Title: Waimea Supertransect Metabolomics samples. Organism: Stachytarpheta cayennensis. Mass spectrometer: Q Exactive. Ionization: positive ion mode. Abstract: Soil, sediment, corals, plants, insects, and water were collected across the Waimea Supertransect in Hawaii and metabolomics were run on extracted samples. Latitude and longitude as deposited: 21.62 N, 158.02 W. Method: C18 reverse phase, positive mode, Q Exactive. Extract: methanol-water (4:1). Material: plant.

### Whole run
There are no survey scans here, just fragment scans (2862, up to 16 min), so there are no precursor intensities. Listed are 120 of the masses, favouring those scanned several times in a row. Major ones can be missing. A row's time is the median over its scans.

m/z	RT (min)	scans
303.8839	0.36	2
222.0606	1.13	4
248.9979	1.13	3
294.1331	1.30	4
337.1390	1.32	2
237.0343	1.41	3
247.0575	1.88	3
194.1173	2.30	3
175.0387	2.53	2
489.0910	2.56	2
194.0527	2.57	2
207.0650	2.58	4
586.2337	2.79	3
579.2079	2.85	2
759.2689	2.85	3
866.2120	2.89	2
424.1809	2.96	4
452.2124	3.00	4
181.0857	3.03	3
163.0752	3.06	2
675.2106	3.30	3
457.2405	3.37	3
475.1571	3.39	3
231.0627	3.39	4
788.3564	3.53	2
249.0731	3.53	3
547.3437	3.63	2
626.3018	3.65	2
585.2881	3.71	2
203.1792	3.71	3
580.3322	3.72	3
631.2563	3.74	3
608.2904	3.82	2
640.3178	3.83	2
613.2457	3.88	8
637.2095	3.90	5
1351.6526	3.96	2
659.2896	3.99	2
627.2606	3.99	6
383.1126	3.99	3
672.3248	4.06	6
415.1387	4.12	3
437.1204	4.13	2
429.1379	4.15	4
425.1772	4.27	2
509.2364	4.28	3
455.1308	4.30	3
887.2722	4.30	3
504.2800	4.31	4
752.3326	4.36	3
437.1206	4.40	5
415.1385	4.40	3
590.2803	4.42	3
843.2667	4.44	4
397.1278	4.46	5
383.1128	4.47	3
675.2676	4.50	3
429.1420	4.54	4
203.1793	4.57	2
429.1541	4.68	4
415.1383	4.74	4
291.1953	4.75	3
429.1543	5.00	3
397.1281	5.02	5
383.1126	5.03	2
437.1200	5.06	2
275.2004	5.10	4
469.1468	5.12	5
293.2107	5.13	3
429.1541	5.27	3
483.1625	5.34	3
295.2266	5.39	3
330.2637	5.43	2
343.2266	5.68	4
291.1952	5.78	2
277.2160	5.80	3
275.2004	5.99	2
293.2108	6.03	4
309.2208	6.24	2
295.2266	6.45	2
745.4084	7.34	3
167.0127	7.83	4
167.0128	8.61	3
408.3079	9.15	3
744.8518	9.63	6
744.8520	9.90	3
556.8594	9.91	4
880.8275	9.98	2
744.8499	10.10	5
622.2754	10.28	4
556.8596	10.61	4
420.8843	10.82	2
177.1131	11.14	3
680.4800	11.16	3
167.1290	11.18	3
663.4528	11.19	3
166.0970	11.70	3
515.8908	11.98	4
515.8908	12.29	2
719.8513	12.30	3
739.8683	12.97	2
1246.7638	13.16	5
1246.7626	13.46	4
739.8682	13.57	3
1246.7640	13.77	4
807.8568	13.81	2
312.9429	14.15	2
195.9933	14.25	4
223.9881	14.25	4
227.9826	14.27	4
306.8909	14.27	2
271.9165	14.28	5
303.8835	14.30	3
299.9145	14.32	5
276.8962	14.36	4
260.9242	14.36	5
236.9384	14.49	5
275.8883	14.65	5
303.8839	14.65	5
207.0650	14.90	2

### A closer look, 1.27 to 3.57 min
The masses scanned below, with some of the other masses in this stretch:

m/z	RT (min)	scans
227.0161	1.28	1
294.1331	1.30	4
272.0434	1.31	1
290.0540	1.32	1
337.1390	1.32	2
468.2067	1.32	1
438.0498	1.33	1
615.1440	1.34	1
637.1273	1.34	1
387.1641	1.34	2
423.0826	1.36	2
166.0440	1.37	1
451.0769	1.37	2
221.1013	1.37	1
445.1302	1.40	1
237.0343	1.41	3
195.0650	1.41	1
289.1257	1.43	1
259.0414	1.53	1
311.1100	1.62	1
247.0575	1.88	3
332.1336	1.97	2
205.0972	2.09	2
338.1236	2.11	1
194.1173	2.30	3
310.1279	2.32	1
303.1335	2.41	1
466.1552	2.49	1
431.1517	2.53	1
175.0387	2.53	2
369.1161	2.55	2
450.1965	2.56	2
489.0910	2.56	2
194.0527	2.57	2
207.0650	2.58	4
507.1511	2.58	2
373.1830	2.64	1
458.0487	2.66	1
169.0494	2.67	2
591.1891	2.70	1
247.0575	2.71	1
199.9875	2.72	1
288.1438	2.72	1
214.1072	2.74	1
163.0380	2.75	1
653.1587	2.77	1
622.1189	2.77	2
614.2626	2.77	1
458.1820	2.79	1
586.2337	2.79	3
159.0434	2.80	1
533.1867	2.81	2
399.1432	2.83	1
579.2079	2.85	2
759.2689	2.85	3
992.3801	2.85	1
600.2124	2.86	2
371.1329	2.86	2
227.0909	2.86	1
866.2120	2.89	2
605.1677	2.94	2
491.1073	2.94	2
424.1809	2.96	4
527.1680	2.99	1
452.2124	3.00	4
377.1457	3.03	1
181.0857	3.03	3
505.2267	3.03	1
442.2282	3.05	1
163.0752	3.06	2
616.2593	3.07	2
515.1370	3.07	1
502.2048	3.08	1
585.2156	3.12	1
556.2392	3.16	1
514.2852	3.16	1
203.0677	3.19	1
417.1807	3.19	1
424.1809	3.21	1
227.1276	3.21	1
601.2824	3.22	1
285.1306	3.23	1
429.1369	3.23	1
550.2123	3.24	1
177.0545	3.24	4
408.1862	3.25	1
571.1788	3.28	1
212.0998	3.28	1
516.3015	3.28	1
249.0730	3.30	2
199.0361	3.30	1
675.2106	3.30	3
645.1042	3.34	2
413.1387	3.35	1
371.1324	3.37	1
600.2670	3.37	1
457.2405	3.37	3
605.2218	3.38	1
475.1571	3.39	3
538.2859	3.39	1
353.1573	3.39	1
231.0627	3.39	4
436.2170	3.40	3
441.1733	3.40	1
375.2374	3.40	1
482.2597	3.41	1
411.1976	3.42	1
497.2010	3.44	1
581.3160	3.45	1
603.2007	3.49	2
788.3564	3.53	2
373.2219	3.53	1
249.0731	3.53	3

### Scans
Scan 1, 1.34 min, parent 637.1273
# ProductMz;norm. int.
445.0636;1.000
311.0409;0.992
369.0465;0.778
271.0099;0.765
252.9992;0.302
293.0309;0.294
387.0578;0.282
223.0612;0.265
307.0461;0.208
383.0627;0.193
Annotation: Unassigned.

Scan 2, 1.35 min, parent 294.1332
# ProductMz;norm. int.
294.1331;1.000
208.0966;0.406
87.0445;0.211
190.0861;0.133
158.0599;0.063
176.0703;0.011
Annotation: The ion is C15H20NO5+.
Fragment ions:
87.0445 C4H7O2+
158.0599 C10H8NO+
190.0861 C11H12NO2+
208.0966 C11H14NO3+
294.1331 precursor

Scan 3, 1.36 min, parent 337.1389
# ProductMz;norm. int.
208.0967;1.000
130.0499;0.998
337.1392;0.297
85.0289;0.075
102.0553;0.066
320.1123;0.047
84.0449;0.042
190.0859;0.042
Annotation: Best ion formula, uncertain: C16H21N2O6+. Likely class: Carboxylic acids and derivatives.
Fragment ions:
84.0449 C4H6NO+
85.0289 C4H5O2+
102.0553 C4H8NO2+
130.0499 C5H8NO3+
190.0859 C11H12NO2+
208.0967 C11H14NO3+
337.1392 precursor

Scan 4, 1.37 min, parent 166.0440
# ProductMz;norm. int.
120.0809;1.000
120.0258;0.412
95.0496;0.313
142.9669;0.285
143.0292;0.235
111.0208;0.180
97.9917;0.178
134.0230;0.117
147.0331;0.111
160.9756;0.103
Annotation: Fragments with one fitting formula: 95.0496 C6H7O+.

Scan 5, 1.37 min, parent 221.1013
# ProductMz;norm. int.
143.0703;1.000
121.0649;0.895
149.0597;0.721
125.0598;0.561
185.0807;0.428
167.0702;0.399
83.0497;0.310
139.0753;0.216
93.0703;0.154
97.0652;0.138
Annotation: C9H17O6+; most likely C9H16O6 as [M+H]+. No structure assigned.
Candidates for C9H16O6 [M+H]+, with the chance of each:
3,7-dihydroxynonanedioic acid, O=C(O)CC(O)CCCC(O)CC(=O)O 0.19
3,5-dihydroxynonanedioic acid, O=C(O)CCCC(O)CC(O)CC(=O)O 0.17
none of these 0.64
Fragment ions:
83.0497 C5H7O+
93.0703 C7H9+
97.0652 C6H9O+
121.0649 C8H9O+
125.0598 C7H9O2+
139.0753 C8H11O2+
143.0703 C7H11O3+
149.0597 C9H9O2+
167.0702 C9H11O3+
185.0807 C9H13O4+

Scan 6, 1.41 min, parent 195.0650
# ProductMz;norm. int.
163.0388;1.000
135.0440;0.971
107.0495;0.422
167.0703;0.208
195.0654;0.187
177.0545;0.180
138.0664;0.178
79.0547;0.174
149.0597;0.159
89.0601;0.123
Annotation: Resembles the [M+H-H2O]+ spectrum of Vanylglycol (COc1cc(C(O)CO)ccc1O, m/z 167.0703); the precursor differs by +CO. Ion formula C10H11O4+. The formula is firmer than the structure.
Fragment ions:
79.0547 C6H7+
107.0495 C7H7O+
135.0440 C8H7O2+
149.0597 C9H9O2+
163.0388 C9H7O3+
167.0703 C9H11O3+
177.0545 C10H9O3+
195.0654 precursor

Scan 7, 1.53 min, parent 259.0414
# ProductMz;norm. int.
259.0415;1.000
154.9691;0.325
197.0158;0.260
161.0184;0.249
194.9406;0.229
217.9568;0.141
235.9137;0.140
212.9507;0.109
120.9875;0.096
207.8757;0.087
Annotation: Likely inorganic or metal-containing ion.

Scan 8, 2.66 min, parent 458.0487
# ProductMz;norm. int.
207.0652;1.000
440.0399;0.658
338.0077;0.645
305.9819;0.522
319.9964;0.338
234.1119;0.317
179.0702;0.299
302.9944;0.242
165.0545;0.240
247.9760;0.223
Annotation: Likely metal adduct ion.

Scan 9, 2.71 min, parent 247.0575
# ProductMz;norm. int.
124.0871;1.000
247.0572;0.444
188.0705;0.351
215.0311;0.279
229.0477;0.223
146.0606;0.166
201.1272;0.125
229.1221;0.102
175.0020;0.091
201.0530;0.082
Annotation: Best ion formula, uncertain: C11H12NaO5+. A better scan would help confirm this.

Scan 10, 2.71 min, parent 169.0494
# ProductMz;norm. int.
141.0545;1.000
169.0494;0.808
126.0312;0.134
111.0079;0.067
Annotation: C8H9O4+; most likely C8H8O4 as [M+H]+. No structure assigned.
Candidates for C8H8O4 [M+H]+, with the chance of each:
3-methoxy-6-methylcyclohex-5-ene-1,2,4-trione, COC1C(=O)C=C(C)C(=O)C1=O 0.24
1-(3-acetyl-1,4-dioxin-2-yl)ethanone, CC(=O)C1=C(C(C)=O)OC=CO1 0.05
3-methoxy-5-methylcyclohex-5-ene-1,2,4-trione, COC1C(=O)C(=O)C=C(C)C1=O 0.04
(3-hydroxy-4-methoxyphenyl) formate, COc1ccc(OC=O)cc1O 0.04
none of these 0.63
Fragment ions:
111.0079 C5H3O3+
126.0312 C6H6O3+•
141.0545 C7H9O3+
169.0494 precursor

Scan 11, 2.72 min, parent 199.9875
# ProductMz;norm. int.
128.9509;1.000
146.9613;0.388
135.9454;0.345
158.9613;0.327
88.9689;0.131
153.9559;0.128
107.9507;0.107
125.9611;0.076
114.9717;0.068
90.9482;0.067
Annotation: Likely inorganic or metal-containing ion.

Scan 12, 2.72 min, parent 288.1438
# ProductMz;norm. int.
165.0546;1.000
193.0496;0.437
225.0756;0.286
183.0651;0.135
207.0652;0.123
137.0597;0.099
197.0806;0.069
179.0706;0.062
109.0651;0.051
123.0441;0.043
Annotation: C13H22NO6+; most likely C13H18O6 as [M+NH4]+. No structure assigned. Much of the strong signal is not assigned to this ion.

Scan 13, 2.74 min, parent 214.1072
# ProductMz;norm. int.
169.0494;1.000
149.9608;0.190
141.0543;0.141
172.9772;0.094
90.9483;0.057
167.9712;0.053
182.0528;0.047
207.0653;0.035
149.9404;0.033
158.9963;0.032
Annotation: Best ion formula, uncertain: C10H16NO4+.
Fragment ions:
141.0543 C7H9O3+
169.0494 C8H9O4+

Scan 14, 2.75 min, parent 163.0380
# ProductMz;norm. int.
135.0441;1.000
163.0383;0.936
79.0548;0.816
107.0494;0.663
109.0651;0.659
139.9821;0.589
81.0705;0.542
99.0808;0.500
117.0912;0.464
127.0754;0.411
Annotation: The ion is C9H7O3+.

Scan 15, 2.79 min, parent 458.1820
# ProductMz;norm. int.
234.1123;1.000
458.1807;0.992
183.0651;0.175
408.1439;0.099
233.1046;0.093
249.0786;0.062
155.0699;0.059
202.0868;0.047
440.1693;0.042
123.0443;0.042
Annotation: Best ion formula, uncertain: C24H28NO8+.
Fragment ions:
123.0443 C7H7O2+
155.0699 C8H11O3+
183.0651 C9H11O4+
202.0868 C12H12NO2+
234.1123 C13H16NO3+
408.1439 C23H22NO6+
458.1807 precursor

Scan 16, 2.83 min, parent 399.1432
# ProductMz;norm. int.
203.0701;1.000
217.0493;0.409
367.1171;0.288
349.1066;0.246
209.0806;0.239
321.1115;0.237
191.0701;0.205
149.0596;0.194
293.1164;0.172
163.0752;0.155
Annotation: Best ion formula, uncertain: C22H23O7+.
Fragment ions:
149.0596 C9H9O2+
163.0752 C10H11O2+
191.0701 C11H11O3+
203.0701 C12H11O3+
209.0806 C11H13O4+
217.0493 C12H9O4+
349.1066 C21H17O5+
367.1171 C21H19O6+

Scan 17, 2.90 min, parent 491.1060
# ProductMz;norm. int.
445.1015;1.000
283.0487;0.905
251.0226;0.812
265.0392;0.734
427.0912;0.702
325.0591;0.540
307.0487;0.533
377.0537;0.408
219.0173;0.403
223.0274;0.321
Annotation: Likely metal adduct ion.

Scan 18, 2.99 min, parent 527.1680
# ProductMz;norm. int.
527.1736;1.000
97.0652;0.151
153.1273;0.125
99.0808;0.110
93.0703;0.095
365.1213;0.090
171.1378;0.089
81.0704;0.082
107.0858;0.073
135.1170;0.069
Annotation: Fragments with one fitting formula: 153.1273 C10H17O+, 135.1170 C10H15+, 107.0858 C8H11+, 99.0808 C6H11O+, 97.0652 C6H9O+, 93.0703 C7H9+, 81.0704 C6H9+.

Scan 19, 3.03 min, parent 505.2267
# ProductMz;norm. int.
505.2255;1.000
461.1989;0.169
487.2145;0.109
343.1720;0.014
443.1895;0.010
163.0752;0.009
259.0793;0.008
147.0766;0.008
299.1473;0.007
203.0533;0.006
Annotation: Best ion formula, uncertain: C21H38NaO12+.
Fragment ions:
163.0752 C10H11O2+
259.0793 C9H16NaO7+
299.1473 C13H24NaO6+
443.1895 C19H32NaO10+
461.1989 C19H34NaO11+
487.2145 C21H36NaO11+
505.2255 precursor

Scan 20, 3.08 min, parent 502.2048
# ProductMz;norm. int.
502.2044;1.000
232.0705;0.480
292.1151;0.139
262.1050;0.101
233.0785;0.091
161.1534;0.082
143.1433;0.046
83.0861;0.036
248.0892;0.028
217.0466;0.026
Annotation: C24H33NNaO9+; most likely C24H33NO9 as [M+Na]+. No structure assigned.
Candidates for C24H33NO9 [M+Na]+, with the chance of each:
COc1cc(C(NCCO)C(CO)Oc2c(OC)cc(C=CCO)cc2OC)cc(OC)c1O (in silico) 0.16
none of these 0.84
Fragment ions:
83.0861 C6H11+
143.1433 C9H19O+
161.1534 C9H21O2+
217.0466 C10H10NaO4+
232.0705 C11H13NaO4+•
233.0785 C11H14NaO4+
248.0892 C11H15NNaO4+
262.1050 C12H17NNaO4+
292.1151 C13H19NNaO5+
502.2044 precursor

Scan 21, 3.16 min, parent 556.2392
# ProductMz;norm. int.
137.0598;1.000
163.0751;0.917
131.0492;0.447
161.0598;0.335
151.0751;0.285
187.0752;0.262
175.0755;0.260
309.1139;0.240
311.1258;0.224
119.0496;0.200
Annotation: [M+NH4]+ of C26H34O12; a weak lead is COc1cc(C(OC2OC(CO)C(O)C(O)C2O)C(CO)Oc2ccc(C=CCO)cc2OC)ccc1O or something close to it.
Fragment ions:
119.0496 C8H7O+
131.0492 C9H7O+
137.0598 C8H9O2+
151.0751 C9H11O2+
161.0598 C10H9O2+
163.0751 C10H11O2+
175.0755 C11H11O2+
187.0752 C12H11O2+

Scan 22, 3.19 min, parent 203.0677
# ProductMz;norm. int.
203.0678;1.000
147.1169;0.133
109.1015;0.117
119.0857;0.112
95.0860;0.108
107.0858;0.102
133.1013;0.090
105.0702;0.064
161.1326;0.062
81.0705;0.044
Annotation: The ion is C10H12NaO3+.

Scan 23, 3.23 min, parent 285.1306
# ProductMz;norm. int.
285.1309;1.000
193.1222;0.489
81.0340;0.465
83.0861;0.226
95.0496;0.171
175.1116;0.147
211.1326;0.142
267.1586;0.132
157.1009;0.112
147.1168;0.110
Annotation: Fragments with one fitting formula: 147.1168 C11H15+, 95.0496 C6H7O+, 83.0861 C6H11+, 81.0340 C5H5O+. Formula candidates: C12H22NaO6+, score 0.13.

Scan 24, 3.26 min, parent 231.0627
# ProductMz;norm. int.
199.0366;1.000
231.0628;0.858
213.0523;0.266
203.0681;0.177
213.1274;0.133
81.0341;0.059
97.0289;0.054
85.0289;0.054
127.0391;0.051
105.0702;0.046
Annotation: C11H12NaO4+; most likely C11H12O4 as [M+Na]+. No structure assigned. A better scan would help confirm this.
Fragment ions:
81.0341 C5H5O+
85.0289 C4H5O2+
97.0289 C5H5O2+
105.0702 C8H9+
127.0391 C6H7O3+
199.0366 C10H8NaO3+
203.0681 C10H12NaO3+
213.0523 C11H10NaO3+
231.0628 precursor

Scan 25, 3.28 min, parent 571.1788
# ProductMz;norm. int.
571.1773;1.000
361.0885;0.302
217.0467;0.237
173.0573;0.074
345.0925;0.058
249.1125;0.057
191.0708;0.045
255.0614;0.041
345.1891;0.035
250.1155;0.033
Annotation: C27H32NaO12+; most likely C27H32O12 as [M+Na]+. No structure assigned.

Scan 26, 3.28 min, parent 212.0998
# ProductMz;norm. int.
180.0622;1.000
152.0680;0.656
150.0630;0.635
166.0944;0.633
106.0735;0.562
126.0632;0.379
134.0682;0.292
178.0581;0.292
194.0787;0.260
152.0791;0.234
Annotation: The ion is C11H15O4+. The selected precursor is its M+1 isotope peak.

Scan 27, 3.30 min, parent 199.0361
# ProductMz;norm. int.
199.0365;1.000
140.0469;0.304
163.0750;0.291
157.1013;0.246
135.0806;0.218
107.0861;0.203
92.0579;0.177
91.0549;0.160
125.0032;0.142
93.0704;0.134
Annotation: The ion is C10H8NaO3+. This ion alone may not settle the call.

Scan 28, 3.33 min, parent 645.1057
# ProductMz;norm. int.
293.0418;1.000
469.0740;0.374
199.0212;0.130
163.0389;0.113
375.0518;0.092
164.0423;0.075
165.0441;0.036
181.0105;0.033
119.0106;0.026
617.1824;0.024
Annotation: [M+Na]+ of C27H26O17; a weak lead is O=C(O)C1OC(Oc2cc3oc(-c4ccccc4)cc(=O)c3c(O)c2OC2OC(C(=O)O)C(O)C(O)C2O)C(O)C(O)C1O or something close to it.
Fragment ions:
163.0389 C9H7O3+
199.0212 C6H8NaO6+
293.0418 C15H10NaO5+
375.0518 C21H11O7+
469.0740 C21H18NaO11+

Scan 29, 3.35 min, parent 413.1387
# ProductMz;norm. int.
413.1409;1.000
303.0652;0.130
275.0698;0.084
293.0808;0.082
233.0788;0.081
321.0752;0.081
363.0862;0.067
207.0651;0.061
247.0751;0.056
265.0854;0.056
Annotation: Likely metal adduct ion.

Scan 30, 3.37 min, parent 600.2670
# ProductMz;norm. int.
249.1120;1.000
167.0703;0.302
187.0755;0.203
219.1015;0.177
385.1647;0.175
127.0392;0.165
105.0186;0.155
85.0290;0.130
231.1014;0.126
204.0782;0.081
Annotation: C28H42NO13+; most likely C28H38O13 as [M+NH4]+. No structure assigned.
Fragment ions:
85.0290 C4H5O2+
105.0186 C3H5O4+
127.0392 C6H7O3+
167.0703 C9H11O3+
187.0755 C12H11O2+
219.1015 C13H15O3+
231.1014 C14H15O3+
249.1120 C14H17O4+

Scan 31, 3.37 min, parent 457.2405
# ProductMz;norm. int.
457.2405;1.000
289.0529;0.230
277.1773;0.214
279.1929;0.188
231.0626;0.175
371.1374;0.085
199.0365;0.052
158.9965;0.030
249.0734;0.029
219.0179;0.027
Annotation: C21H38NaO9+; most likely C21H38O9 as [M+Na]+. No structure assigned.
Candidates for C21H38O9 [M+Na]+, with the chance of each:
C=CC(C)(CCC=C(C)CC(O)C(O)C(C)(C)O)OC1OC(CO)C(O)C(O)C1O (in silico) 0.15
CC(=CCOC1OC(CO)C(O)C(O)C1O)CCC=C(C)CC(O)C(O)C(C)(C)O (in silico) 0.03
none of these 0.82
Fragment ions:
277.1773 C15H26NaO3+
279.1929 C15H28NaO3+
289.0529 C9H14NaO9+
457.2405 precursor

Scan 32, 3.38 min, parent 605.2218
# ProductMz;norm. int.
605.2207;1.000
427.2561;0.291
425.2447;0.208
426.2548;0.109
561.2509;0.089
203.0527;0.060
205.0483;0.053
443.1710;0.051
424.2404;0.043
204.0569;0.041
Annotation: Appears at about the same time as scan 30, and the two masses fit one molecule, C28H38O13, as [M+NH4]+ there and [M+Na]+ here. That would make the ion C28H38NaO13+.

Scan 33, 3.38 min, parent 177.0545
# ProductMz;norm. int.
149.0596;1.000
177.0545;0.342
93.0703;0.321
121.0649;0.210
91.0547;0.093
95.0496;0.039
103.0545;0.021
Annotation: The ion is C10H9O3+.
Fragment ions:
91.0547 C7H7+
93.0703 C7H9+
121.0649 C8H9O+
149.0596 C9H9O2+
177.0545 precursor

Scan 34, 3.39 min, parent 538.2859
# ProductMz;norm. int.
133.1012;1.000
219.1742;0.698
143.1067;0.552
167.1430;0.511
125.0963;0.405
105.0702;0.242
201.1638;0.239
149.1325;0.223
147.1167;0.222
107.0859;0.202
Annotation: C24H44NO12+; most likely C24H40O12 as [M+NH4]+. No structure assigned.
Fragment ions:
105.0702 C8H9+
107.0859 C8H11+
125.0963 C8H13O+
133.1012 C10H13+
143.1067 C8H15O2+
147.1167 C11H15+
149.1325 C11H17+
167.1430 C11H19O+
201.1638 C15H21+
219.1742 C15H23O+

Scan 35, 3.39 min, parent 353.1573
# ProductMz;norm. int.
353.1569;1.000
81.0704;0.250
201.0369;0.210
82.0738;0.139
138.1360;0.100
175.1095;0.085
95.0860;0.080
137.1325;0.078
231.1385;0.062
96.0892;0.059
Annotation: C16H26NaO7+; most likely C16H26O7 as [M+Na]+. No structure assigned.
Fragment ions:
81.0704 C6H9+
95.0860 C7H11+
137.1325 C10H17+
175.1095 C10H16NaO+
201.0369 C6H10NaO6+
231.1385 C15H19O2+
353.1569 precursor

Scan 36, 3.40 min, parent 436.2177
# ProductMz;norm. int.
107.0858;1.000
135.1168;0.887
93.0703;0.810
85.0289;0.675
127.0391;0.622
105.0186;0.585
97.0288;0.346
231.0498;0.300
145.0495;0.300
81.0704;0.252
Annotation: C19H34NO10+; most likely C19H30O10 as [M+NH4]+. No structure assigned.
Candidates for C19H30O10 [M+NH4]+, with the chance of each:
CC(C)C1=CC(OC2OC(COC(=O)CC(=O)O)C(O)C(O)C2O)C(C)(O)CC1 0.11
CC(C)C1=C(OC2OC(COC(=O)CC(=O)O)C(O)C(O)C2O)CC(C)(O)CC1 0.04
none of these 0.85
Fragment ions:
81.0704 C6H9+
85.0289 C4H5O2+
93.0703 C7H9+
97.0288 C5H5O2+
105.0186 C3H5O4+
107.0858 C8H11+
127.0391 C6H7O3+
135.1168 C10H15+
145.0495 C6H9O4+
231.0498 C9H11O7+

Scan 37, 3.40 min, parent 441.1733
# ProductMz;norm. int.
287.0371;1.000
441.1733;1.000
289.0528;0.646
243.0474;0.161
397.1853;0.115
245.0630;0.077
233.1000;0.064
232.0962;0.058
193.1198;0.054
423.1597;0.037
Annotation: Comes out with scan 36, and together they fit one molecule, C19H30O10, as [M+NH4]+ there and [M+Na]+ here. So this ion is probably C19H30NaO10+.
Fragment ions:
193.1198 C10H18NaO2+
233.1000 C8H18NaO6+
243.0474 C8H12NaO7+
245.0630 C8H14NaO7+
287.0371 C9H12NaO9+
289.0528 C9H14NaO9+
397.1853 C18H30NaO8+
441.1733 precursor

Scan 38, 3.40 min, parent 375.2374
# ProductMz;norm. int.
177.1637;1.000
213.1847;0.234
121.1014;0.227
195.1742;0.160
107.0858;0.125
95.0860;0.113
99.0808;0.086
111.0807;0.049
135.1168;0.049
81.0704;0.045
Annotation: [M+H]+ of C19H34O7; a weak lead is Tsangane L 3-glucoside, CC1=C(CCC(C)O)C(C)(C)CC(OC2OC(CO)C(O)C(O)C2O)C1 or something close to it. Likely class: Prenol lipids.
Candidates for C19H34O7 [M+H]+, with the chance of each:
Tsangane L 3-glucoside, CC1=C(CCC(C)O)C(C)(C)CC(OC2OC(CO)C(O)C(O)C2O)C1 0.34
CC1=C(CCC(C)OC2OC(CO)C(O)C(O)C2O)C(C)(C)CC(O)C1 0.12
none of these 0.54
Fragment ions:
81.0704 C6H9+
95.0860 C7H11+
99.0808 C6H11O+
107.0858 C8H11+
111.0807 C7H11O+
121.1014 C9H13+
135.1168 C10H15+
177.1637 C13H21+
195.1742 C13H23O+
213.1847 C13H25O2+

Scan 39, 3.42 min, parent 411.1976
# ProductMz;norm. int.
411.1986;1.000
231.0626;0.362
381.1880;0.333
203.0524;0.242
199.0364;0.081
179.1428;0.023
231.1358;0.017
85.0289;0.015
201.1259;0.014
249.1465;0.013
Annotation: C19H32NaO8+; most likely C19H32O8 as [M+Na]+. No structure assigned.
Fragment ions:
85.0289 C4H5O2+
179.1428 C12H19O+
203.0524 C6H12NaO6+
231.1358 C13H20NaO2+
381.1880 C18H30NaO7+
411.1986 precursor

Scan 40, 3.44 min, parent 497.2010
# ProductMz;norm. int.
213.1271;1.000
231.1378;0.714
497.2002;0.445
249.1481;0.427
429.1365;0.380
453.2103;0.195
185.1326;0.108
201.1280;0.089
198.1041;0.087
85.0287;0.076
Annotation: C24H33O11+; most likely C24H32O11 as [M+H]+. No structure assigned.
Fragment ions:
85.0287 C4H5O2+
185.1326 C14H17+
201.1280 C14H17O+
213.1271 C15H17O+
231.1378 C15H19O2+
249.1481 C15H21O3+
497.2002 precursor

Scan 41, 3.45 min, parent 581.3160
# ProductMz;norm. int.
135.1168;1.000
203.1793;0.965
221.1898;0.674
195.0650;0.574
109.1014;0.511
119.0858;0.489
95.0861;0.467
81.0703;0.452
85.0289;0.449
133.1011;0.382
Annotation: C27H49O13+; most likely C27H48O13 as [M+H]+. No structure assigned.
Fragment ions:
81.0703 C6H9+
85.0289 C4H5O2+
95.0861 C7H11+
109.1014 C8H13+
119.0858 C9H11+
133.1011 C10H13+
135.1168 C10H15+
195.0650 C10H11O4+
203.1793 C15H23+
221.1898 C15H25O+

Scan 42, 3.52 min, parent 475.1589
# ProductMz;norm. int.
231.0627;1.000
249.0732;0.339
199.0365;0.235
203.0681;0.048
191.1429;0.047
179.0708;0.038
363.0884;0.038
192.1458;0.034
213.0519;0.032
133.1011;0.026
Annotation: The ion is C22H28NaO10+.
Fragment ions:
191.1429 C13H19O+
199.0365 C10H8NaO3+
203.0681 C10H12NaO3+
231.0627 C11H12NaO4+
249.0732 C11H14NaO5+

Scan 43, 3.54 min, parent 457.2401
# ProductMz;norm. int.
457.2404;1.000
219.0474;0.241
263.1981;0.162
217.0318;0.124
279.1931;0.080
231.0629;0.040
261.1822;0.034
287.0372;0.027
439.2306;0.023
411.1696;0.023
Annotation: C21H38NaO9+; most likely C21H38O9 as [M+Na]+. No structure assigned.
Fragment ions:
217.0318 C6H10NaO7+
219.0474 C6H12NaO7+
261.1822 C15H26NaO2+
263.1981 C15H28NaO2+
279.1931 C15H28NaO3+
287.0372 C9H12NaO9+
439.2306 C21H36NaO8+
457.2404 precursor

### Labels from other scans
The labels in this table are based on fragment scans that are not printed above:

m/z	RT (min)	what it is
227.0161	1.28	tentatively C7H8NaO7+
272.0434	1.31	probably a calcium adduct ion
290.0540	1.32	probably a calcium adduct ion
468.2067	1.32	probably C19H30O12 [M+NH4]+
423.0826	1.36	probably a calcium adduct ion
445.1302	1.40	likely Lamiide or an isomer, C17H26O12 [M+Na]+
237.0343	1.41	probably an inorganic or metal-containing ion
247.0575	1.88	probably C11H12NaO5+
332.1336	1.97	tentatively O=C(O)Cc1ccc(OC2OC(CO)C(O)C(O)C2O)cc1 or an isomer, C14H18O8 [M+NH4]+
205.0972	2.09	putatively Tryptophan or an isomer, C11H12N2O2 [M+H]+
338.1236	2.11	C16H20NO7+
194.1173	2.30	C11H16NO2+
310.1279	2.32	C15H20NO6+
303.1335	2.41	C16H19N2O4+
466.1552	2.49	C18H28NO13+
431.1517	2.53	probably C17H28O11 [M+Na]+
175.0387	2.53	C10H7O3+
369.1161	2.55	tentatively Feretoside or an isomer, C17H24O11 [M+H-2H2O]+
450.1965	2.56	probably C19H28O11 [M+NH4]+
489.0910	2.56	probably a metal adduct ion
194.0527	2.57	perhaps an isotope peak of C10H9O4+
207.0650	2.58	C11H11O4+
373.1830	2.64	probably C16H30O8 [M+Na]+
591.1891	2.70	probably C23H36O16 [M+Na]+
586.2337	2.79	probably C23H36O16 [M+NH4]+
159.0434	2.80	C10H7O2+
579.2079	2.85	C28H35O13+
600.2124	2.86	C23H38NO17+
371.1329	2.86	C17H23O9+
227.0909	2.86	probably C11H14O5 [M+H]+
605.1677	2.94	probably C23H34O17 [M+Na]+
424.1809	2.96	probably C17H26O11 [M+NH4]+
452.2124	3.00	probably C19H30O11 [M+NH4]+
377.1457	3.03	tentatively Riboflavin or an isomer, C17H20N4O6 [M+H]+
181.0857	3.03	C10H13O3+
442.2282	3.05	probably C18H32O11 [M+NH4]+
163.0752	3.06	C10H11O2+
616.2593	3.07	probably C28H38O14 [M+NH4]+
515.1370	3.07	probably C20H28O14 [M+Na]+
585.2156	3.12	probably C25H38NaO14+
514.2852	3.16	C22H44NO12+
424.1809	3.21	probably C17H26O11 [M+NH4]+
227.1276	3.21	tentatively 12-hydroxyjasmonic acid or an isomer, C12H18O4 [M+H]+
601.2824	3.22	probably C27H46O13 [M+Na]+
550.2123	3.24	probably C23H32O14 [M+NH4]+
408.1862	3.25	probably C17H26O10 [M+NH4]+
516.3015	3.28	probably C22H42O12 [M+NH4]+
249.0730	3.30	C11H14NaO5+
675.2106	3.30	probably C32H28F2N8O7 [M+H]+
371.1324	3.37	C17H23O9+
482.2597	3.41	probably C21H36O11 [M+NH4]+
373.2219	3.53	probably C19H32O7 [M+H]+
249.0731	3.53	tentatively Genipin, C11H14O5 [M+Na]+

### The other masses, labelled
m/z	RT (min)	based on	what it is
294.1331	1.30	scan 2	C15H20NO5+
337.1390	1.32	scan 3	tentatively C16H21N2O6+
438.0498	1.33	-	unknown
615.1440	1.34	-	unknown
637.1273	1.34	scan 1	unknown
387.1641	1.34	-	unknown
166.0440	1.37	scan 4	unknown
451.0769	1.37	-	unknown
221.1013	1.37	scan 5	probably C9H16O6 [M+H]+
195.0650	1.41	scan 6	C10H11O4+
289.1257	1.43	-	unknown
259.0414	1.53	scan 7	probably an inorganic or metal-containing ion
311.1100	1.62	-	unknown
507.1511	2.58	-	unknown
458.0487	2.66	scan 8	probably a metal adduct ion
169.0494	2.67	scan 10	probably C8H8O4 [M+H]+
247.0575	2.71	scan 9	tentatively C11H12NaO5+
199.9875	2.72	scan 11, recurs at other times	probably an inorganic or metal-containing ion (perhaps background, or a peak's tail)
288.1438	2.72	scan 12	probably C13H18O6 [M+NH4]+ (the spectrum may be mixed)
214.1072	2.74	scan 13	tentatively C10H16NO4+
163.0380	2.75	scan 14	probably C9H7O3+
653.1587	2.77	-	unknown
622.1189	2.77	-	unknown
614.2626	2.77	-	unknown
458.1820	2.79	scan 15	tentatively C24H28NO8+
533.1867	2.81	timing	probably [M+H-2H2O]+ of the molecule that gives 586.2337 (C23H36O16)
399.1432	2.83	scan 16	tentatively C22H23O7+
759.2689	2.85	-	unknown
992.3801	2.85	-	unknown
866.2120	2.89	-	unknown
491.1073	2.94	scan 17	probably a metal adduct ion
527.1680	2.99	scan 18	unknown
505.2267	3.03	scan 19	tentatively C21H38NaO12+
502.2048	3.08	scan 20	probably C24H33NO9 [M+Na]+
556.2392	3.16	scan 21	tentatively COc1cc(C(OC2OC(CO)C(O)C(O)C2O)C(CO)Oc2ccc(C=CCO)cc2OC)ccc1O or an isomer, C26H34O12 [M+NH4]+
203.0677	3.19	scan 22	probably C10H12NaO3+
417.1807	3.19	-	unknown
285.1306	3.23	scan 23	unknown
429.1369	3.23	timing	probably [M+Na]+ of the molecule that gives 424.1809 (C17H26O11)
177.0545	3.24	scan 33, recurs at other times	C10H9O3+ (perhaps background, or a peak's tail)
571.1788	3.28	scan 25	probably C27H32O12 [M+Na]+
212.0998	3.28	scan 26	perhaps an isotope peak of C11H15O4+
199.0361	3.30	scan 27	probably C10H8NaO3+
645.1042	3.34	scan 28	tentatively O=C(O)C1OC(Oc2cc3oc(-c4ccccc4)cc(=O)c3c(O)c2OC2OC(C(=O)O)C(O)C(O)C2O)C(O)C(O)C1O or an isomer, C27H26O17 [M+Na]+
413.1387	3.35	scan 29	probably a metal adduct ion
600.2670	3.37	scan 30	probably C28H38O13 [M+NH4]+
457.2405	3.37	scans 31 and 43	probably C21H38O9 [M+Na]+
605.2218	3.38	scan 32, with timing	probably [M+Na]+ of the molecule that gives 600.2670 (C28H38O13)
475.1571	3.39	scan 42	C22H28NaO10+
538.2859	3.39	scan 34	probably C24H40O12 [M+NH4]+
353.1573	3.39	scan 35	probably C16H26O7 [M+Na]+
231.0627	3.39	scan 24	probably C11H12O4 [M+Na]+
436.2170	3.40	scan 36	probably C19H30O10 [M+NH4]+
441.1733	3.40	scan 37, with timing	probably [M+Na]+ of the molecule that gives 436.2170 (C19H30O10)
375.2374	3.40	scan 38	tentatively Tsangane L 3-glucoside or an isomer, C19H34O7 [M+H]+
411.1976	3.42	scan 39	probably C19H32O8 [M+Na]+
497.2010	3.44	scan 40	probably C24H32O11 [M+H]+
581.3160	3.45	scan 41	probably C27H48O13 [M+H]+
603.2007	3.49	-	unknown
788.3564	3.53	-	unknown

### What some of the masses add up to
- At 2.79 min, 2 masses probably come from one molecule, C23H36O16: 586.2337 [M+NH4]+ and 533.1867 [M+H-2H2O]+.
- At 3.21 min, 2 masses probably come from one molecule, C17H26O11: 424.1809 [M+NH4]+ and 429.1369 [M+Na]+.
- At 3.37 min, 2 masses probably come from one molecule, C28H38O13: 600.2670 [M+NH4]+ and 605.2218 [M+Na]+.
- At 3.40 min, 2 masses probably come from one molecule, C19H30O10: 436.2170 [M+NH4]+ and 441.1733 [M+Na]+.